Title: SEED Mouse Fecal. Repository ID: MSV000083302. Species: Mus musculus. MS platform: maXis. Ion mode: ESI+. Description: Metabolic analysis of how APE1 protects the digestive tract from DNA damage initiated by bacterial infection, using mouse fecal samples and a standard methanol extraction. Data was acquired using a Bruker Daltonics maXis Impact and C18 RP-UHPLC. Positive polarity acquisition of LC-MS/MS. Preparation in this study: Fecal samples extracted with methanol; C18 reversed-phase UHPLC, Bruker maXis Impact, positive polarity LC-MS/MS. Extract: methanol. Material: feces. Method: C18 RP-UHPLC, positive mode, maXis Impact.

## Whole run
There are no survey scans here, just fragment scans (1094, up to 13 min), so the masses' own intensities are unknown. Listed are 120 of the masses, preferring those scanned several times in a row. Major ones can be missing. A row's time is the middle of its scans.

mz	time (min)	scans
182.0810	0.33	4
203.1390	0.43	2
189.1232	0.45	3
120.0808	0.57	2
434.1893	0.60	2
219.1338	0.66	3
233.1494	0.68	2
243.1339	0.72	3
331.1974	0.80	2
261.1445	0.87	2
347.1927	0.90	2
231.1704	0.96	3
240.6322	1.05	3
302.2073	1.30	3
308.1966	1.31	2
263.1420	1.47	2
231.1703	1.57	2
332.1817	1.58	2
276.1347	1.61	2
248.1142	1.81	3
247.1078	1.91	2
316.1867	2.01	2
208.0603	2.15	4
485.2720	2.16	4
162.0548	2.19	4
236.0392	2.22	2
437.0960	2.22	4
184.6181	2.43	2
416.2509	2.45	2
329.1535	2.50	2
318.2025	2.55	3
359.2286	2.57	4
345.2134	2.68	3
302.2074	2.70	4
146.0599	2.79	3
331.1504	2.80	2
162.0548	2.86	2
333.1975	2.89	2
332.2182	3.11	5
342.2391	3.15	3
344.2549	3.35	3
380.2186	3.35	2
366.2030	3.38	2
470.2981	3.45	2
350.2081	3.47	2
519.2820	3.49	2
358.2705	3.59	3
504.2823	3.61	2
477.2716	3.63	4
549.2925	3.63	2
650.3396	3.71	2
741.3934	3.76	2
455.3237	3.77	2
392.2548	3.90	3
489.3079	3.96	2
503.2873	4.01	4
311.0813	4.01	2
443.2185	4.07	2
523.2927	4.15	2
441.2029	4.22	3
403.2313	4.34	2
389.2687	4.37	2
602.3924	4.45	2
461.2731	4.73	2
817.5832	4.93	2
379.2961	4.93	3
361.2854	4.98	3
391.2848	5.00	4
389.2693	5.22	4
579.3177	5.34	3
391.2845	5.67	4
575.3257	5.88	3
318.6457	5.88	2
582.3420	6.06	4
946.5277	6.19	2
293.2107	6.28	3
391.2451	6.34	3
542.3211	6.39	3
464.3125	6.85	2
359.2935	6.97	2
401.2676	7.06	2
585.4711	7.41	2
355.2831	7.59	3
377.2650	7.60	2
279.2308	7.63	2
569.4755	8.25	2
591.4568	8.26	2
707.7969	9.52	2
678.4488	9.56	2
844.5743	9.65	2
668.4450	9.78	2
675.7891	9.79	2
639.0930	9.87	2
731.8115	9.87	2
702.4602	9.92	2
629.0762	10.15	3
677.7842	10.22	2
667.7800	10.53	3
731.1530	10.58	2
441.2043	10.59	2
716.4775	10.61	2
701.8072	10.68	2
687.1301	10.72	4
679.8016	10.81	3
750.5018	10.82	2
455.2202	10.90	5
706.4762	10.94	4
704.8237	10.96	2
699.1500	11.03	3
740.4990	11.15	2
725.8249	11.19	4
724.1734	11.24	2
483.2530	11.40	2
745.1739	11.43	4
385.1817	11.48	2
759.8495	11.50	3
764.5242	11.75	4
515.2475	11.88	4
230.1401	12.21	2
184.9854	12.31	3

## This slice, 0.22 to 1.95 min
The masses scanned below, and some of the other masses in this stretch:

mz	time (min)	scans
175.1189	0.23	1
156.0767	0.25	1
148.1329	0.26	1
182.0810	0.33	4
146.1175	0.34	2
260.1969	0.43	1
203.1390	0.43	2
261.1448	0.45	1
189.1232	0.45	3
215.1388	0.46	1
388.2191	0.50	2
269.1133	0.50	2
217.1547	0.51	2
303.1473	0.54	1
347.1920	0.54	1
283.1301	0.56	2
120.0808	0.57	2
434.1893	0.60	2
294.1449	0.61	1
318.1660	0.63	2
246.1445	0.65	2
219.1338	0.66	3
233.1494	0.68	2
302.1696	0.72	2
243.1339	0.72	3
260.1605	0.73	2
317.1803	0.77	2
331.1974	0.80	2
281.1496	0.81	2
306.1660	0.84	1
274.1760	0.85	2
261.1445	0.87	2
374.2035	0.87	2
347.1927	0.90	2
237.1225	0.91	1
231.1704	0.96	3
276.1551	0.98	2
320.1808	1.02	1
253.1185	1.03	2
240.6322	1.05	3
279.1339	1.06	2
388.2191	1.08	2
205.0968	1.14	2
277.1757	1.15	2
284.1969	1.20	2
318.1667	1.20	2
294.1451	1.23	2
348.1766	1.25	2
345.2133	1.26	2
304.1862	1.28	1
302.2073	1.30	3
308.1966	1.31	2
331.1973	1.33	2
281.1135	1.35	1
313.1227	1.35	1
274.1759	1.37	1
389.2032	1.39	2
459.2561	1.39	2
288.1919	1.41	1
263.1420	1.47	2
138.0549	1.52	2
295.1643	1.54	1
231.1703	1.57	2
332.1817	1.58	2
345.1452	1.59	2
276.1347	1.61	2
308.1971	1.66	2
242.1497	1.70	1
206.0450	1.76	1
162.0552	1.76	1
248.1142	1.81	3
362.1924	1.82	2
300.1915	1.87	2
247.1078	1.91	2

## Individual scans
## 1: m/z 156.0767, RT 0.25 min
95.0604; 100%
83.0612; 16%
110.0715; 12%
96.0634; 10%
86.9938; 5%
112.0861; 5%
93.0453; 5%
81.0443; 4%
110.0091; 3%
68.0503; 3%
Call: [M+H]+ of C6H9N3O2; best candidate, uncertain: histidine, NC(Cc1c[nH]cn1)C(=O)O.
Candidates for C6H9N3O2 [M+H]+, with the chance of each:
- histidine, NC(Cc1c[nH]cn1)C(=O)O 69%
- NC(Cc1cn2n1C2)C(=O)O 6%
- 5-(2-aminoethyl)-1H-imidazole-2-carboxylic acid, NCCc1cnc(C(=O)O)[nH]1 3%
- 2-amino-2-(5-amino-1H-pyrrol-3-yl)acetic acid, Nc1cc(C(N)C(=O)O)c[nH]1 3%
- not listed 19%
Annotated peaks:
- m/z 83.0612 C4H7N2+
- m/z 93.0453 C5H5N2+
- m/z 95.0604 C5H7N2+
- m/z 110.0715 C5H8N3+
- m/z 112.0861 C5H10N3+

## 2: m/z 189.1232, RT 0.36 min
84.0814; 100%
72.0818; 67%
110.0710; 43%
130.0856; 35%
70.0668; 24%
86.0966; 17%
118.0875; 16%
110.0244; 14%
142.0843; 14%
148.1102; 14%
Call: Likely formula C8H16N2O3 ([M+H]+, ion C8H17N2O3+).
Candidates for C8H16N2O3 [M+H]+, with the chance of each:
- N-alpha-acetyllysine, CC(=O)NC(CCCCN)C(=O)O 48%
- not listed 52%
Annotated peaks:
- m/z 72.0818 C4H10N+
- m/z 84.0814 C5H10N+
- m/z 86.0966 C5H12N+
- m/z 130.0856 C6H12NO2+

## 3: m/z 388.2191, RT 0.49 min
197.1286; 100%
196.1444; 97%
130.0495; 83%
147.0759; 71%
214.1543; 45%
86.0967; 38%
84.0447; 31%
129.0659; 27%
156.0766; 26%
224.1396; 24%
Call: Likely formula C16H29N5O6 ([M+H]+, ion C16H30N5O6+). Class: Polypeptides.
Candidates for C16H29N5O6 [M+H]+, with the chance of each:
- Gln-Leu-Gln, CC(C)CC(NC(=O)C(N)CCC(N)=O)C(=O)NC(CCC(N)=O)C(=O)O 43%
- Gln-Ile-Gln, CCC(C)C(NC(=O)C(N)CCC(N)=O)C(=O)NC(CCC(N)=O)C(=O)O 6%
- not listed 51%
Annotated peaks:
- m/z 84.0447 C4H6NO+
- m/z 86.0967 C5H12N+
- m/z 129.0659 C5H9N2O2+
- m/z 130.0495 C5H8NO3+
- m/z 147.0759 C5H11N2O3+
- m/z 156.0766 C6H10N3O2+
- m/z 196.1444 C10H18N3O+
- m/z 197.1286 C10H17N2O2+
- m/z 214.1543 C10H20N3O2+
- m/z 224.1396 C11H18N3O2+

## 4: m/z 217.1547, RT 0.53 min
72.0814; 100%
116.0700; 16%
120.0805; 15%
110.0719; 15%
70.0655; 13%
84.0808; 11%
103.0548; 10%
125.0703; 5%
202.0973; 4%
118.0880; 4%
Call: Likely formula C10H20N2O3 ([M+H]+, ion C10H21N2O3+). Class: Carboxylic acids and derivatives.
Annotated peaks:
- m/z 70.0655 C4H8N+
- m/z 72.0814 C4H10N+
- m/z 84.0808 C5H10N+
- m/z 103.0548 C8H7+
- m/z 116.0700 C5H10NO2+

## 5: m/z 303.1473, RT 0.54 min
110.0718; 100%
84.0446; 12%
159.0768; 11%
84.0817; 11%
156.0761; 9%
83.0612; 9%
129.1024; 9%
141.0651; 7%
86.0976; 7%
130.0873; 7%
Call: Likely formula C15H18N4O3 ([M+H]+, ion C15H19N4O3+). Class: Carboxylic acids and derivatives.
Candidates for C15H18N4O3 [M+H]+, with the chance of each:
- Histidinyl-Phenylalanine, NC(Cc1cnc[nH]1)C(=O)NC(Cc1ccccc1)C(=O)O 47%
- not listed 53%
Annotated peaks:
- m/z 83.0612 C4H7N2+
- m/z 84.0446 C4H6NO+
- m/z 84.0817 C5H10N+
- m/z 110.0718 C5H8N3+
- m/z 129.1024 C6H13N2O+
- m/z 130.0873 C6H12NO2+
- m/z 141.0651 C6H9N2O2+
- m/z 156.0761 C6H10N3O2+
- m/z 159.0768 C6H11N2O3+

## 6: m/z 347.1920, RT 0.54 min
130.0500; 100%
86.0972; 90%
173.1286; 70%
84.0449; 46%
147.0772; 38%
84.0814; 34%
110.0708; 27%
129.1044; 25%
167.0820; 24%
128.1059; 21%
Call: Best ion formula, uncertain: C14H27N4O6+. The call may need more than this one scan.
Annotated peaks:
- m/z 84.0449 C4H6NO+
- m/z 84.0814 C5H10N+
- m/z 86.0972 C5H12N+
- m/z 110.0708 C5H8N3+
- m/z 130.0500 C5H8NO3+
- m/z 147.0772 C5H11N2O3+
- m/z 167.0820 C8H11N2O2+
- m/z 173.1286 C8H17N2O2+

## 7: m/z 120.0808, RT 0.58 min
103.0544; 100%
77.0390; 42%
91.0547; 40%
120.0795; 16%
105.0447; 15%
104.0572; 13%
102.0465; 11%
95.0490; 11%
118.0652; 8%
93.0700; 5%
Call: Composition C8H10N+; not identified further. May be an in-source fragment.
Annotated peaks:
- m/z 77.0390 C6H5+
- m/z 91.0547 C7H7+
- m/z 93.0700 C7H9+
- m/z 102.0465 C8H6+•
- m/z 103.0544 C8H7+

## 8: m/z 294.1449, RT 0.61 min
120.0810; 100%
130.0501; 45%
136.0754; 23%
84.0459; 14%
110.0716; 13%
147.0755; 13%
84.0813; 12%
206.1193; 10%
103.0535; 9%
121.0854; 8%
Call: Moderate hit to Phe-Gln, NC(=O)CCC(NC(=O)C(N)Cc1ccccc1)C(=O)O; C14H19N3O4 as [M+H]+. The formula is firmer than the structure. (Organic acids and derivatives / Carboxylic acids and derivatives).
Annotated peaks:
- m/z 130.0501 C5H8NO3+
- m/z 136.0754 C8H10NO+
- m/z 147.0755 C5H11N2O3+

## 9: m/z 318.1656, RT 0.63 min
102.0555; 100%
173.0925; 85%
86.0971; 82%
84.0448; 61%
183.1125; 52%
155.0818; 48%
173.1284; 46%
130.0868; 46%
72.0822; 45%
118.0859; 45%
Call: Likely formula C13H23N3O6 ([M+H]+, ion C13H24N3O6+).
Candidates for C13H23N3O6 [M+H]+, with the chance of each:
- Glu-Ala-Val, CC(NC(=O)C(N)CCC(=O)O)C(=O)NC(C(=O)O)C(C)C 12%
- Ala-Glu-Val, CC(N)C(=O)NC(CCC(=O)O)C(=O)NC(C(=O)O)C(C)C 3%
- not listed 85%
Annotated peaks:
- m/z 84.0448 C4H6NO+
- m/z 86.0971 C5H12N+
- m/z 102.0555 C4H8NO2+
- m/z 118.0859 C5H12NO2+
- m/z 130.0868 C6H12NO2+
- m/z 155.0818 C7H11N2O2+
- m/z 173.0925 C7H13N2O3+
- m/z 173.1284 C8H17N2O2+
- m/z 183.1125 C9H15N2O2+

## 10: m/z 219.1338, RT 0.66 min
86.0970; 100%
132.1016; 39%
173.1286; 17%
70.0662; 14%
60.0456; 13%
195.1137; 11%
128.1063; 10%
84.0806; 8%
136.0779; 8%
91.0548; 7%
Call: Likely formula C9H18N2O4 ([M+H]+, ion C9H19N2O4+). Class: Carboxylic acids and derivatives.
Annotated peaks:
- m/z 70.0662 C4H8N+
- m/z 84.0806 C5H10N+
- m/z 86.0970 C5H12N+
- m/z 91.0548 C7H7+
- m/z 128.1063 C7H14NO+
- m/z 132.1016 C6H14NO2+
- m/z 173.1286 C8H17N2O2+

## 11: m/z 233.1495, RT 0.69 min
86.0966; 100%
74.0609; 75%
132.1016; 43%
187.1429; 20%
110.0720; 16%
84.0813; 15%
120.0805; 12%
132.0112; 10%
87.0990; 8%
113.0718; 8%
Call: Likely formula C10H20N2O4 ([M+H]+, ion C10H21N2O4+). Class: Carboxylic acids and derivatives.
Candidates for C10H20N2O4 [M+H]+, with the chance of each:
- Thr-Ile, CCC(C)C(NC(=O)C(N)C(C)O)C(=O)O 18%
- Threonylleucine, CC(C)CC(NC(=O)C(N)C(C)O)C(=O)O 6%
- not listed 76%
Annotated peaks:
- m/z 74.0609 C3H8NO+
- m/z 84.0813 C5H10N+
- m/z 86.0966 C5H12N+
- m/z 113.0718 C5H9N2O+
- m/z 132.1016 C6H14NO2+
- m/z 187.1429 C9H19N2O2+

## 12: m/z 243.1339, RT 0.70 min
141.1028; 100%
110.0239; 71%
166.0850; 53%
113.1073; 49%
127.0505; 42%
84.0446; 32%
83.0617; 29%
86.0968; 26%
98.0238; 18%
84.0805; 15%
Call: Composition C11H19N2O4+; not identified further. Class: Carboxylic acids and derivatives.
Annotated peaks:
- m/z 84.0446 C4H6NO+
- m/z 84.0805 C5H10N+
- m/z 86.0968 C5H12N+
- m/z 98.0238 C4H4NO2+
- m/z 110.0239 C5H4NO2+
- m/z 113.1073 C6H13N2+
- m/z 127.0505 C5H7N2O2+
- m/z 141.1028 C7H13N2O+

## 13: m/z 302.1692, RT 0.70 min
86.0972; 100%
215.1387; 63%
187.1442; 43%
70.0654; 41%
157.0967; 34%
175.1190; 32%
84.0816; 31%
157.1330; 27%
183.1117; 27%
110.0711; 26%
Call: Likely formula C13H23N3O5 ([M+H]+, ion C13H24N3O5+).
Annotated peaks:
- m/z 70.0654 C4H8N+
- m/z 84.0816 C5H10N+
- m/z 86.0972 C5H12N+
- m/z 110.0711 C5H8N3+
- m/z 157.0967 C7H13N2O2+
- m/z 157.1330 C8H17N2O+
- m/z 183.1117 C9H15N2O2+
- m/z 187.1442 C9H19N2O2+
- m/z 215.1387 C10H19N2O3+

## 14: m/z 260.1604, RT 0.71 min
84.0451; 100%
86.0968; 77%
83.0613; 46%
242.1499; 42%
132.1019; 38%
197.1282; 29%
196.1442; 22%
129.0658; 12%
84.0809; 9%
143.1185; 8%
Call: Likely formula C11H21N3O4 ([M+H]+, ion C11H22N3O4+). Class: Carboxylic acids and derivatives.
Candidates for C11H21N3O4 [M+H]+, with the chance of each:
- Gln-Ile, CCC(C)C(NC(=O)C(N)CCC(N)=O)C(=O)O 10%
- Gln-Leu, CC(C)CC(NC(=O)C(N)CCC(N)=O)C(=O)O 6%
- not listed 84%
Annotated peaks:
- m/z 83.0613 C4H7N2+
- m/z 84.0451 C4H6NO+
- m/z 84.0809 C5H10N+
- m/z 86.0968 C5H12N+
- m/z 129.0658 C5H9N2O2+
- m/z 132.1019 C6H14NO2+
- m/z 143.1185 C7H15N2O+
- m/z 196.1442 C10H18N3O+
- m/z 197.1282 C10H17N2O2+
- m/z 242.1499 C11H20N3O3+

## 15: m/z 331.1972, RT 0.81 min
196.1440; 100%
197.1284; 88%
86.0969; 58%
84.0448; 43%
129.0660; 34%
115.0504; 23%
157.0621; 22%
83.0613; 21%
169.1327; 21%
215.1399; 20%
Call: Likely formula C14H26N4O5 ([M+H]+, ion C14H27N4O5+).
Candidates for C14H26N4O5 [M+H]+, with the chance of each:
- Gln-Leu-Ala, CC(C)CC(NC(=O)C(N)CCC(N)=O)C(=O)NC(C)C(=O)O 14%
- Gln-Ile-Ala, CCC(C)C(NC(=O)C(N)CCC(N)=O)C(=O)NC(C)C(=O)O 4%
- not listed 82%
Annotated peaks:
- m/z 83.0613 C4H7N2+
- m/z 84.0448 C4H6NO+
- m/z 86.0969 C5H12N+
- m/z 115.0504 C4H7N2O2+
- m/z 129.0660 C5H9N2O2+
- m/z 169.1327 C9H17N2O+
- m/z 196.1440 C10H18N3O+
- m/z 197.1284 C10H17N2O2+
- m/z 215.1399 C10H19N2O3+

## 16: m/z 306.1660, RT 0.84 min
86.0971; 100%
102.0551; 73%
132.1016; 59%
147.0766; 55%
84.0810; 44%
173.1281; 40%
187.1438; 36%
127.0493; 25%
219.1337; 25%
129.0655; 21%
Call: Likely formula C12H23N3O6 ([M+H]+, ion C12H24N3O6+). This scan alone may not settle the call.
Candidates for C12H23N3O6 [M+H]+, with the chance of each:
- Ser-Ser-Ile, CCC(C)C(NC(=O)C(CO)NC(=O)C(N)CO)C(=O)O 9%
- Ser-Ser-Leu, CC(C)CC(NC(=O)C(CO)NC(=O)C(N)CO)C(=O)O 4%
- not listed 87%
Annotated peaks:
- m/z 84.0810 C5H10N+
- m/z 86.0971 C5H12N+
- m/z 102.0551 C4H8NO2+
- m/z 127.0493 C5H7N2O2+
- m/z 129.0655 C5H9N2O2+
- m/z 132.1016 C6H14NO2+
- m/z 147.0766 C5H11N2O3+
- m/z 173.1281 C8H17N2O2+
- m/z 187.1438 C9H19N2O2+
- m/z 219.1337 C9H19N2O4+

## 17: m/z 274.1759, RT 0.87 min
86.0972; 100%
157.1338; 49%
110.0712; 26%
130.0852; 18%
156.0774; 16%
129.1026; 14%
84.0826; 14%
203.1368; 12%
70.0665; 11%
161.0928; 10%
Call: Likely formula C12H23N3O4 ([M+H]+, ion C12H24N3O4+). Class: Polypeptides.
Candidates for C12H23N3O4 [M+H]+, with the chance of each:
- Ile-Ala-Ala, CCC(C)C(N)C(=O)NC(C)C(=O)NC(C)C(=O)O 15%
- Leu-Ala-Ala, CC(C)CC(N)C(=O)NC(C)C(=O)NC(C)C(=O)O 11%
- not listed 74%
Annotated peaks:
- m/z 86.0972 C5H12N+
- m/z 110.0712 C5H8N3+
- m/z 129.1026 C6H13N2O+
- m/z 130.0852 C6H12NO2+
- m/z 156.0774 C6H10N3O2+
- m/z 157.1338 C8H17N2O+
- m/z 161.0928 C6H13N2O3+

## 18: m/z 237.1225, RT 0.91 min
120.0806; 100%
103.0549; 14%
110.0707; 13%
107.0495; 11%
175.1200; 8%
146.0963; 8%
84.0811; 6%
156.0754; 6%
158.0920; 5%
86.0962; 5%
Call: Likely formula C12H16N2O3 ([M+H]+, ion C12H17N2O3+).
Annotated peaks:
- m/z 84.0811 C5H10N+
- m/z 86.0962 C5H12N+
- m/z 103.0549 C8H7+
- m/z 107.0495 C7H7O+
- m/z 146.0963 C10H12N+

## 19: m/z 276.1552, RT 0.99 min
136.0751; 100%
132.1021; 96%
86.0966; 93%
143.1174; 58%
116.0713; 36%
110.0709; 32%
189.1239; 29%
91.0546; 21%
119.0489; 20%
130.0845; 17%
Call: Likely formula C11H21N3O5 ([M+H]+, ion C11H22N3O5+). Class: Carboxylic acids and derivatives.
Candidates for C11H21N3O5 [M+H]+, with the chance of each:
- Ser-Gly-Ile, CCC(C)C(NC(=O)CNC(=O)C(N)CO)C(=O)O 11%
- Ser-Gly-Leu, CC(C)CC(NC(=O)CNC(=O)C(N)CO)C(=O)O 8%
- not listed 81%
Annotated peaks:
- m/z 86.0966 C5H12N+
- m/z 91.0546 C7H7+
- m/z 110.0709 C5H8N3+
- m/z 116.0713 C5H10NO2+
- m/z 119.0489 C8H7O+
- m/z 132.1021 C6H14NO2+
- m/z 136.0751 C8H10NO+
- m/z 143.1174 C7H15N2O+
- m/z 189.1239 C8H17N2O3+

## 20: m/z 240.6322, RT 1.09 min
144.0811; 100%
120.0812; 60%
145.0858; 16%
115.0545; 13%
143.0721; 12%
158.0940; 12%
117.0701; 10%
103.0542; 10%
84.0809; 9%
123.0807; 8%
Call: Formula: undetermined. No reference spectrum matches.

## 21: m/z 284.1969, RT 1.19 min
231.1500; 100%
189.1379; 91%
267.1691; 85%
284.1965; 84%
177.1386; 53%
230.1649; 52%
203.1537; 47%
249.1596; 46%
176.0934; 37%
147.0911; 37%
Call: Likely formula C14H25N3O3 ([M+H]+, ion C14H26N3O3+). Class: Diazines.
Annotated peaks:
- m/z 147.0911 C9H11N2+
- m/z 177.1386 C11H17N2+
- m/z 189.1379 C12H17N2+
- m/z 203.1537 C13H19N2+
- m/z 230.1649 C14H20N3+
- m/z 231.1500 C14H19N2O+
- m/z 249.1596 C14H21N2O2+
- m/z 267.1691 C14H23N2O3+
- m/z 284.1965 C14H26N3O3+ (precursor)

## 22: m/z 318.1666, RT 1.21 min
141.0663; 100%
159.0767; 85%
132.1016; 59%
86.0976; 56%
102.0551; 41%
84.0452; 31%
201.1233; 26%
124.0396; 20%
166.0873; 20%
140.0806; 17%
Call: Likely formula C13H23N3O6 ([M+H]+, ion C13H24N3O6+). Class: Carboxylic acids and derivatives.
Candidates for C13H23N3O6 [M+H]+, with the chance of each:
- Gly-Glu-Leu, CC(C)CC(NC(=O)C(CCC(=O)O)NC(=O)CN)C(=O)O 12%
- Gly-Glu-Ile, CCC(C)C(NC(=O)C(CCC(=O)O)NC(=O)CN)C(=O)O 8%
- not listed 80%
Annotated peaks:
- m/z 84.0452 C4H6NO+
- m/z 102.0551 C4H8NO2+
- m/z 124.0396 C6H6NO2+
- m/z 132.1016 C6H14NO2+
- m/z 141.0663 C6H9N2O2+
- m/z 159.0767 C6H11N2O3+
- m/z 166.0873 C9H12NO2+
- m/z 201.1233 C9H17N2O3+

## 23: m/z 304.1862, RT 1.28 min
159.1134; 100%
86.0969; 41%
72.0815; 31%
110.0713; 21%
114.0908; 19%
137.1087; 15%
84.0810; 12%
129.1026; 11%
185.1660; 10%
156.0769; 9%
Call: Likely formula C13H25N3O5 ([M+H]+, ion C13H26N3O5+).
Annotated peaks:
- m/z 72.0815 C4H10N+
- m/z 84.0810 C5H10N+
- m/z 86.0969 C5H12N+
- m/z 110.0713 C5H8N3+
- m/z 114.0908 C6H12NO+
- m/z 129.1026 C6H13N2O+
- m/z 156.0769 C6H10N3O2+
- m/z 159.1134 C7H15N2O2+
- m/z 185.1660 C10H21N2O+

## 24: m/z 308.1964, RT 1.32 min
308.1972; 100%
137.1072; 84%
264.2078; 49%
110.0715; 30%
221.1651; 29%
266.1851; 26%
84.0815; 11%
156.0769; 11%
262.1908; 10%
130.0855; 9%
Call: Likely formula C16H25N3O3 ([M+H]+, ion C16H26N3O3+).
Annotated peaks:
- m/z 84.0815 C5H10N+
- m/z 110.0715 C5H8N3+
- m/z 130.0855 C6H12NO2+
- m/z 137.1072 C8H13N2+
- m/z 156.0769 C6H10N3O2+
- m/z 221.1651 C13H21N2O+
- m/z 262.1908 C15H24N3O+
- m/z 264.2078 C15H26N3O+
- m/z 266.1851 C14H24N3O2+
- m/z 308.1972 C16H26N3O3+ (precursor)

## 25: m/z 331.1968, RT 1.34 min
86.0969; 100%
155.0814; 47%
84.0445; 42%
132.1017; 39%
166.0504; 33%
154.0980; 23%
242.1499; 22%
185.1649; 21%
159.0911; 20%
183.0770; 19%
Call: Likely formula C14H26N4O5 ([M+H]+, ion C14H27N4O5+).
Candidates for C14H26N4O5 [M+H]+, with the chance of each:
- Gln-Ala-Leu, CC(C)CC(NC(=O)C(C)NC(=O)C(N)CCC(N)=O)C(=O)O 11%
- not listed 89%
Annotated peaks:
- m/z 84.0445 C4H6NO+
- m/z 86.0969 C5H12N+
- m/z 132.1017 C6H14NO2+
- m/z 154.0980 C7H12N3O+
- m/z 155.0814 C7H11N2O2+
- m/z 159.0911 C10H11N2+
- m/z 166.0504 C8H8NO3+
- m/z 183.0770 C8H11N2O3+
- m/z 185.1649 C10H21N2O+
- m/z 242.1499 C11H20N3O3+

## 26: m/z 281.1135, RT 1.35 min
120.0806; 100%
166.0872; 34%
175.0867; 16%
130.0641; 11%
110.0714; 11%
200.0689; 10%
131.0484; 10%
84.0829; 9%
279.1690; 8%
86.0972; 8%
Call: Asp-Phe, NC(CC(=O)O)C(=O)NC(Cc1ccccc1)C(=O)O or a close isomer (C13H16N2O5, [M+H]+). Class: Carboxylic acids and derivatives.
Annotated peaks:
- m/z 86.0972 C5H12N+
- m/z 130.0641 C9H8N+
- m/z 131.0484 C9H7O+
- m/z 166.0872 C9H12NO2+
- m/z 175.0867 C10H11N2O+
- m/z 200.0689 C9H12O5+•

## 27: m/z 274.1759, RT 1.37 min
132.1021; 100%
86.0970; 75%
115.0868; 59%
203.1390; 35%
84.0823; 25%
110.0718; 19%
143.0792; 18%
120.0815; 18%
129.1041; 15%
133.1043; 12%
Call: Likely formula C12H23N3O4 ([M+H]+, ion C12H24N3O4+).
Annotated peaks:
- m/z 86.0970 C5H12N+
- m/z 110.0718 C5H8N3+
- m/z 115.0868 C5H11N2O+
- m/z 132.1021 C6H14NO2+
- m/z 203.1390 C9H19N2O3+

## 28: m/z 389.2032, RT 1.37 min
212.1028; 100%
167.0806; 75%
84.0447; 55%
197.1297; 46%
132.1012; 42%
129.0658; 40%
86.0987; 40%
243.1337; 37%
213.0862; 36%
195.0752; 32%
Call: [M+H]+ of C16H28N4O7; a weak lead is Glu-Gln-Leu, CC(C)CC(NC(=O)C(CCC(N)=O)NC(=O)C(N)CCC(=O)O)C(=O)O or something close to it.
Candidates for C16H28N4O7 [M+H]+, with the chance of each:
- Glu-Gln-Leu, CC(C)CC(NC(=O)C(CCC(N)=O)NC(=O)C(N)CCC(=O)O)C(=O)O 19%
- Gln-Glu-Ile, CCC(C)C(NC(=O)C(CCC(=O)O)NC(=O)C(N)CCC(N)=O)C(=O)O 6%
- Gln-Glu-Leu, CC(C)CC(NC(=O)C(CCC(=O)O)NC(=O)C(N)CCC(N)=O)C(=O)O 5%
- Glu-Gln-Ile, CCC(C)C(NC(=O)C(CCC(N)=O)NC(=O)C(N)CCC(=O)O)C(=O)O 4%
- not listed 66%
Annotated peaks:
- m/z 84.0447 C4H6NO+
- m/z 129.0658 C5H9N2O2+
- m/z 132.1012 C6H14NO2+
- m/z 167.0806 C8H11N2O2+
- m/z 195.0752 C9H11N2O3+
- m/z 197.1297 C10H17N2O2+
- m/z 212.1028 C9H14N3O3+
- m/z 213.0862 C9H13N2O4+
- m/z 243.1337 C11H19N2O4+

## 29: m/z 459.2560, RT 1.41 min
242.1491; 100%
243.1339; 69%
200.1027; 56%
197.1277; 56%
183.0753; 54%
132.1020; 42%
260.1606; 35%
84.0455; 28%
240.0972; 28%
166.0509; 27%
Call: Likely formula C19H34N6O7 ([M+H]+, ion C19H35N6O7+). Class: Polypeptides.
Candidates for C19H34N6O7 [M+H]+, with the chance of each:
- CC(C)CC(NC(=O)C(CCC(N)=O)NC(=O)C(CCC(N)=O)NC(=O)C(C)N)C(=O)O (in silico) 15%
- CCC(C)C(NC(=O)C(CCC(N)=O)NC(=O)C(CCC(N)=O)NC(=O)C(C)N)C(=O)O (in silico) 5%
- not listed 80%
Annotated peaks:
- m/z 84.0455 C4H6NO+
- m/z 132.1020 C6H14NO2+
- m/z 166.0509 C8H8NO3+
- m/z 197.1277 C10H17N2O2+
- m/z 200.1027 C8H14N3O3+
- m/z 240.0972 C10H14N3O4+
- m/z 242.1491 C11H20N3O3+
- m/z 260.1606 C11H22N3O4+

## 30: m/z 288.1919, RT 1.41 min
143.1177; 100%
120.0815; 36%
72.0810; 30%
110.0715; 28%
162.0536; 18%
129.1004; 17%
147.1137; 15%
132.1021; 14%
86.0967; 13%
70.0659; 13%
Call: Best ion formula, uncertain: C13H26N3O4+.
Annotated peaks:
- m/z 70.0659 C4H8N+
- m/z 72.0810 C4H10N+
- m/z 86.0967 C5H12N+
- m/z 110.0715 C5H8N3+
- m/z 132.1021 C6H14NO2+
- m/z 143.1177 C7H15N2O+
- m/z 147.1137 C6H15N2O2+

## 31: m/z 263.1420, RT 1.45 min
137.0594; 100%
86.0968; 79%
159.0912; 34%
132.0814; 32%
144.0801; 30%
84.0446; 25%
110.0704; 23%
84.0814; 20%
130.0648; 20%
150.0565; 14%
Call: Likely formula C11H22N2O3S ([M+H]+, ion C11H23N2O3S+). Class: Carboxylic acids and derivatives. This scan alone may not settle the call.
Annotated peaks:
- m/z 84.0446 C4H6NO+
- m/z 84.0814 C5H10N+
- m/z 86.0968 C5H12N+
- m/z 130.0648 C9H8N+
- m/z 132.0814 C9H10N+
- m/z 137.0594 C8H9O2+
- m/z 144.0801 C10H10N+
- m/z 159.0912 C10H11N2+

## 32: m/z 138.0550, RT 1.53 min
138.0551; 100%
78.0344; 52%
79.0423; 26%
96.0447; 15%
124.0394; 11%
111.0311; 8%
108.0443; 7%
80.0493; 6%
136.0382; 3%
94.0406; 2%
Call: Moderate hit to Methyl nicotinate, COC(=O)c1cccnc1; C7H7NO2 as [M+H]+. The formula is firmer than the structure. Class: Pyridines and derivatives.
Annotated peaks:
- m/z 78.0344 C5H4N+
- m/z 79.0423 C5H5N+•
- m/z 80.0493 C5H6N+
- m/z 108.0443 C6H6NO+
- m/z 124.0394 C6H6NO2+
- m/z 138.0551 C7H8NO2+ (precursor)

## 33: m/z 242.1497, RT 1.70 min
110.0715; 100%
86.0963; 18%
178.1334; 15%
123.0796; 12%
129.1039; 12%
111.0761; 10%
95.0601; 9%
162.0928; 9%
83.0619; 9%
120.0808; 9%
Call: Losses from the precursor: CH2O2 + H2O to 178.1334. Fragments with one fitting formula: 95.0601 C5H7N2+, 86.0963 C5H12N+. Formula candidates: C11H20N3O3+ 0.23. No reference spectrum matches.

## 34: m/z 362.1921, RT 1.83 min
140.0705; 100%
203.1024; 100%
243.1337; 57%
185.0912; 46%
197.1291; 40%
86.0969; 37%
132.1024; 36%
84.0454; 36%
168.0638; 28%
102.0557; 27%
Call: Likely formula C15H27N3O7 ([M+H]+, ion C15H28N3O7+).
Candidates for C15H27N3O7 [M+H]+, with the chance of each:
- Thr-Glu-Leu, CC(C)CC(NC(=O)C(CCC(=O)O)NC(=O)C(N)C(C)O)C(=O)O 16%
- Thr-Glu-Ile, CCC(C)C(NC(=O)C(CCC(=O)O)NC(=O)C(N)C(C)O)C(=O)O 14%
- not listed 70%
Annotated peaks:
- m/z 84.0454 C4H6NO+
- m/z 86.0969 C5H12N+
- m/z 102.0557 C4H8NO2+
- m/z 132.1024 C6H14NO2+
- m/z 140.0705 C7H10NO2+
- m/z 185.0912 C8H13N2O3+
- m/z 197.1291 C10H17N2O2+
- m/z 203.1024 C8H15N2O4+
- m/z 243.1337 C11H19N2O4+

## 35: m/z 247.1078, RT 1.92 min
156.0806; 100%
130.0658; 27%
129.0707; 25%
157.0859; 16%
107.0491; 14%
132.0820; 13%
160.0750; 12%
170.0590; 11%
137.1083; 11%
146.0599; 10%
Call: Likely formula C13H14N2O3 ([M+H]+, ion C13H15N2O3+).
Candidates for C13H14N2O3 [M+H]+, with the chance of each:
- O=C(O)C1Cc2c([nH]c3ccccc23)C(CO)N1 38%
- 3-(2-acetyl-1H-indol-3-yl)-2-aminopropanoic acid, CC(=O)c1[nH]c2ccccc2c1CC(N)C(=O)O 4%
- 3-(3-acetylindol-3-yl)-2-aminopropanoic acid, CC(=O)C1(CC(N)C(=O)O)C=Nc2ccccc21 3%
- not listed 55%
Annotated peaks:
- m/z 107.0491 C7H7O+
- m/z 129.0707 C10H9+
- m/z 130.0658 C9H8N+
- m/z 146.0599 C9H8NO+
- m/z 156.0806 C11H10N+
- m/z 160.0750 C10H10NO+
- m/z 170.0590 C11H8NO+

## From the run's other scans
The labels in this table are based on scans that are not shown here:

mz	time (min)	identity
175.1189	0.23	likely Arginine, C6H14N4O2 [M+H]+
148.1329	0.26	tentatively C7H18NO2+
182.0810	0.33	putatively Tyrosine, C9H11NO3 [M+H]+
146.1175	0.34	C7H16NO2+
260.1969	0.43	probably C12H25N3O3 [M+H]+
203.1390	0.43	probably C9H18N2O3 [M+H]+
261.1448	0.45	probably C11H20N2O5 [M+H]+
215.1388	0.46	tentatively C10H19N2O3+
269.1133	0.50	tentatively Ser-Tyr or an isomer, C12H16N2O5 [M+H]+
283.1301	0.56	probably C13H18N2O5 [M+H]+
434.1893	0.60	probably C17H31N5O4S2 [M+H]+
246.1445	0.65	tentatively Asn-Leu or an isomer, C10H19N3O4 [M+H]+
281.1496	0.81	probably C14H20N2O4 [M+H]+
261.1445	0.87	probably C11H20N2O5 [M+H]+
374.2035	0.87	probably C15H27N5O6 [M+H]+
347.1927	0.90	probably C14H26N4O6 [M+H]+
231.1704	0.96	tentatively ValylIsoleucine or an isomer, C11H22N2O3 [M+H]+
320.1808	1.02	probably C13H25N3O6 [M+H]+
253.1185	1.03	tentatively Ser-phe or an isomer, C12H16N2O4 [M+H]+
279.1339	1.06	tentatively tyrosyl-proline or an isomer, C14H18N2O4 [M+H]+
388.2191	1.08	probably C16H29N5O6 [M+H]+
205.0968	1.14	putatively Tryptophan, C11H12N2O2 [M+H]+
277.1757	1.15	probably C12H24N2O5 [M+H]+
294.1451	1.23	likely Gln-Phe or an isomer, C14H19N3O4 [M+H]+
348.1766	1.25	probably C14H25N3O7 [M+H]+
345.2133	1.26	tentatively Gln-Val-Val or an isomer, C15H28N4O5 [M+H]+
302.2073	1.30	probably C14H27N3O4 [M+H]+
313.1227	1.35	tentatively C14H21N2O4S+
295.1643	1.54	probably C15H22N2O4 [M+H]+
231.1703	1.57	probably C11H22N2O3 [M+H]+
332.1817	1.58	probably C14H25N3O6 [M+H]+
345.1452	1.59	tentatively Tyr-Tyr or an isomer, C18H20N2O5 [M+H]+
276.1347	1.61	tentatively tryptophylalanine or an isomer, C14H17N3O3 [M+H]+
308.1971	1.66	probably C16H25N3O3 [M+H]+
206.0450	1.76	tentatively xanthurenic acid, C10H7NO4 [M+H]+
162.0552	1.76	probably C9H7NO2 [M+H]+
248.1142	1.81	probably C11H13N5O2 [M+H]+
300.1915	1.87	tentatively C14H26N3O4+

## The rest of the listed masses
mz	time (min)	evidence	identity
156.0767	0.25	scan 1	tentatively histidine, C6H9N3O2 [M+H]+
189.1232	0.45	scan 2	probably C8H16N2O3 [M+H]+
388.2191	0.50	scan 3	probably C16H29N5O6 [M+H]+
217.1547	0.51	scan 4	probably C10H20N2O3 [M+H]+
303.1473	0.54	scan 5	probably C15H18N4O3 [M+H]+
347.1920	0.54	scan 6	tentatively C14H27N4O6+
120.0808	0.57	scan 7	C8H10N+
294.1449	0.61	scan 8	tentatively Phe-Gln or an isomer, C14H19N3O4 [M+H]+
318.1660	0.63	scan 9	probably C13H23N3O6 [M+H]+
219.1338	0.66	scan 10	probably C9H18N2O4 [M+H]+
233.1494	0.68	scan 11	probably C10H20N2O4 [M+H]+
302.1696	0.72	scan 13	probably C13H23N3O5 [M+H]+
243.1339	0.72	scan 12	C11H19N2O4+
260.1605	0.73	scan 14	probably C11H21N3O4 [M+H]+
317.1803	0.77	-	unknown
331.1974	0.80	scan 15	probably C14H26N4O5 [M+H]+
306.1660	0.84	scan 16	probably C12H23N3O6 [M+H]+
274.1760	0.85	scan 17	probably C12H23N3O4 [M+H]+
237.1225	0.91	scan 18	probably C12H16N2O3 [M+H]+
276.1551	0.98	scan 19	probably C11H21N3O5 [M+H]+
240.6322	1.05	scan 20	unknown
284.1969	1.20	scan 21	probably C14H25N3O3 [M+H]+
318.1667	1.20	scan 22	probably C13H23N3O6 [M+H]+
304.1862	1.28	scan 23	probably C13H25N3O5 [M+H]+
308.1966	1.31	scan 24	probably C16H25N3O3 [M+H]+
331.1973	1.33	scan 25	probably C14H26N4O5 [M+H]+
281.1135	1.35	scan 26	Asp-Phe or an isomer, C13H16N2O5 [M+H]+
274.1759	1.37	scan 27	probably C12H23N3O4 [M+H]+
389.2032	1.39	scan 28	tentatively Glu-Gln-Leu or an isomer, C16H28N4O7 [M+H]+
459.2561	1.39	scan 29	probably C19H34N6O7 [M+H]+
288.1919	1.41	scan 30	tentatively C13H26N3O4+
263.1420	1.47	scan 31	probably C11H22N2O3S [M+H]+
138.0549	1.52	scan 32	tentatively Methyl nicotinate or an isomer, C7H7NO2 [M+H]+
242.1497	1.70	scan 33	unknown
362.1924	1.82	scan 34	probably C15H27N3O7 [M+H]+
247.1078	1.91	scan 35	probably C13H14N2O3 [M+H]+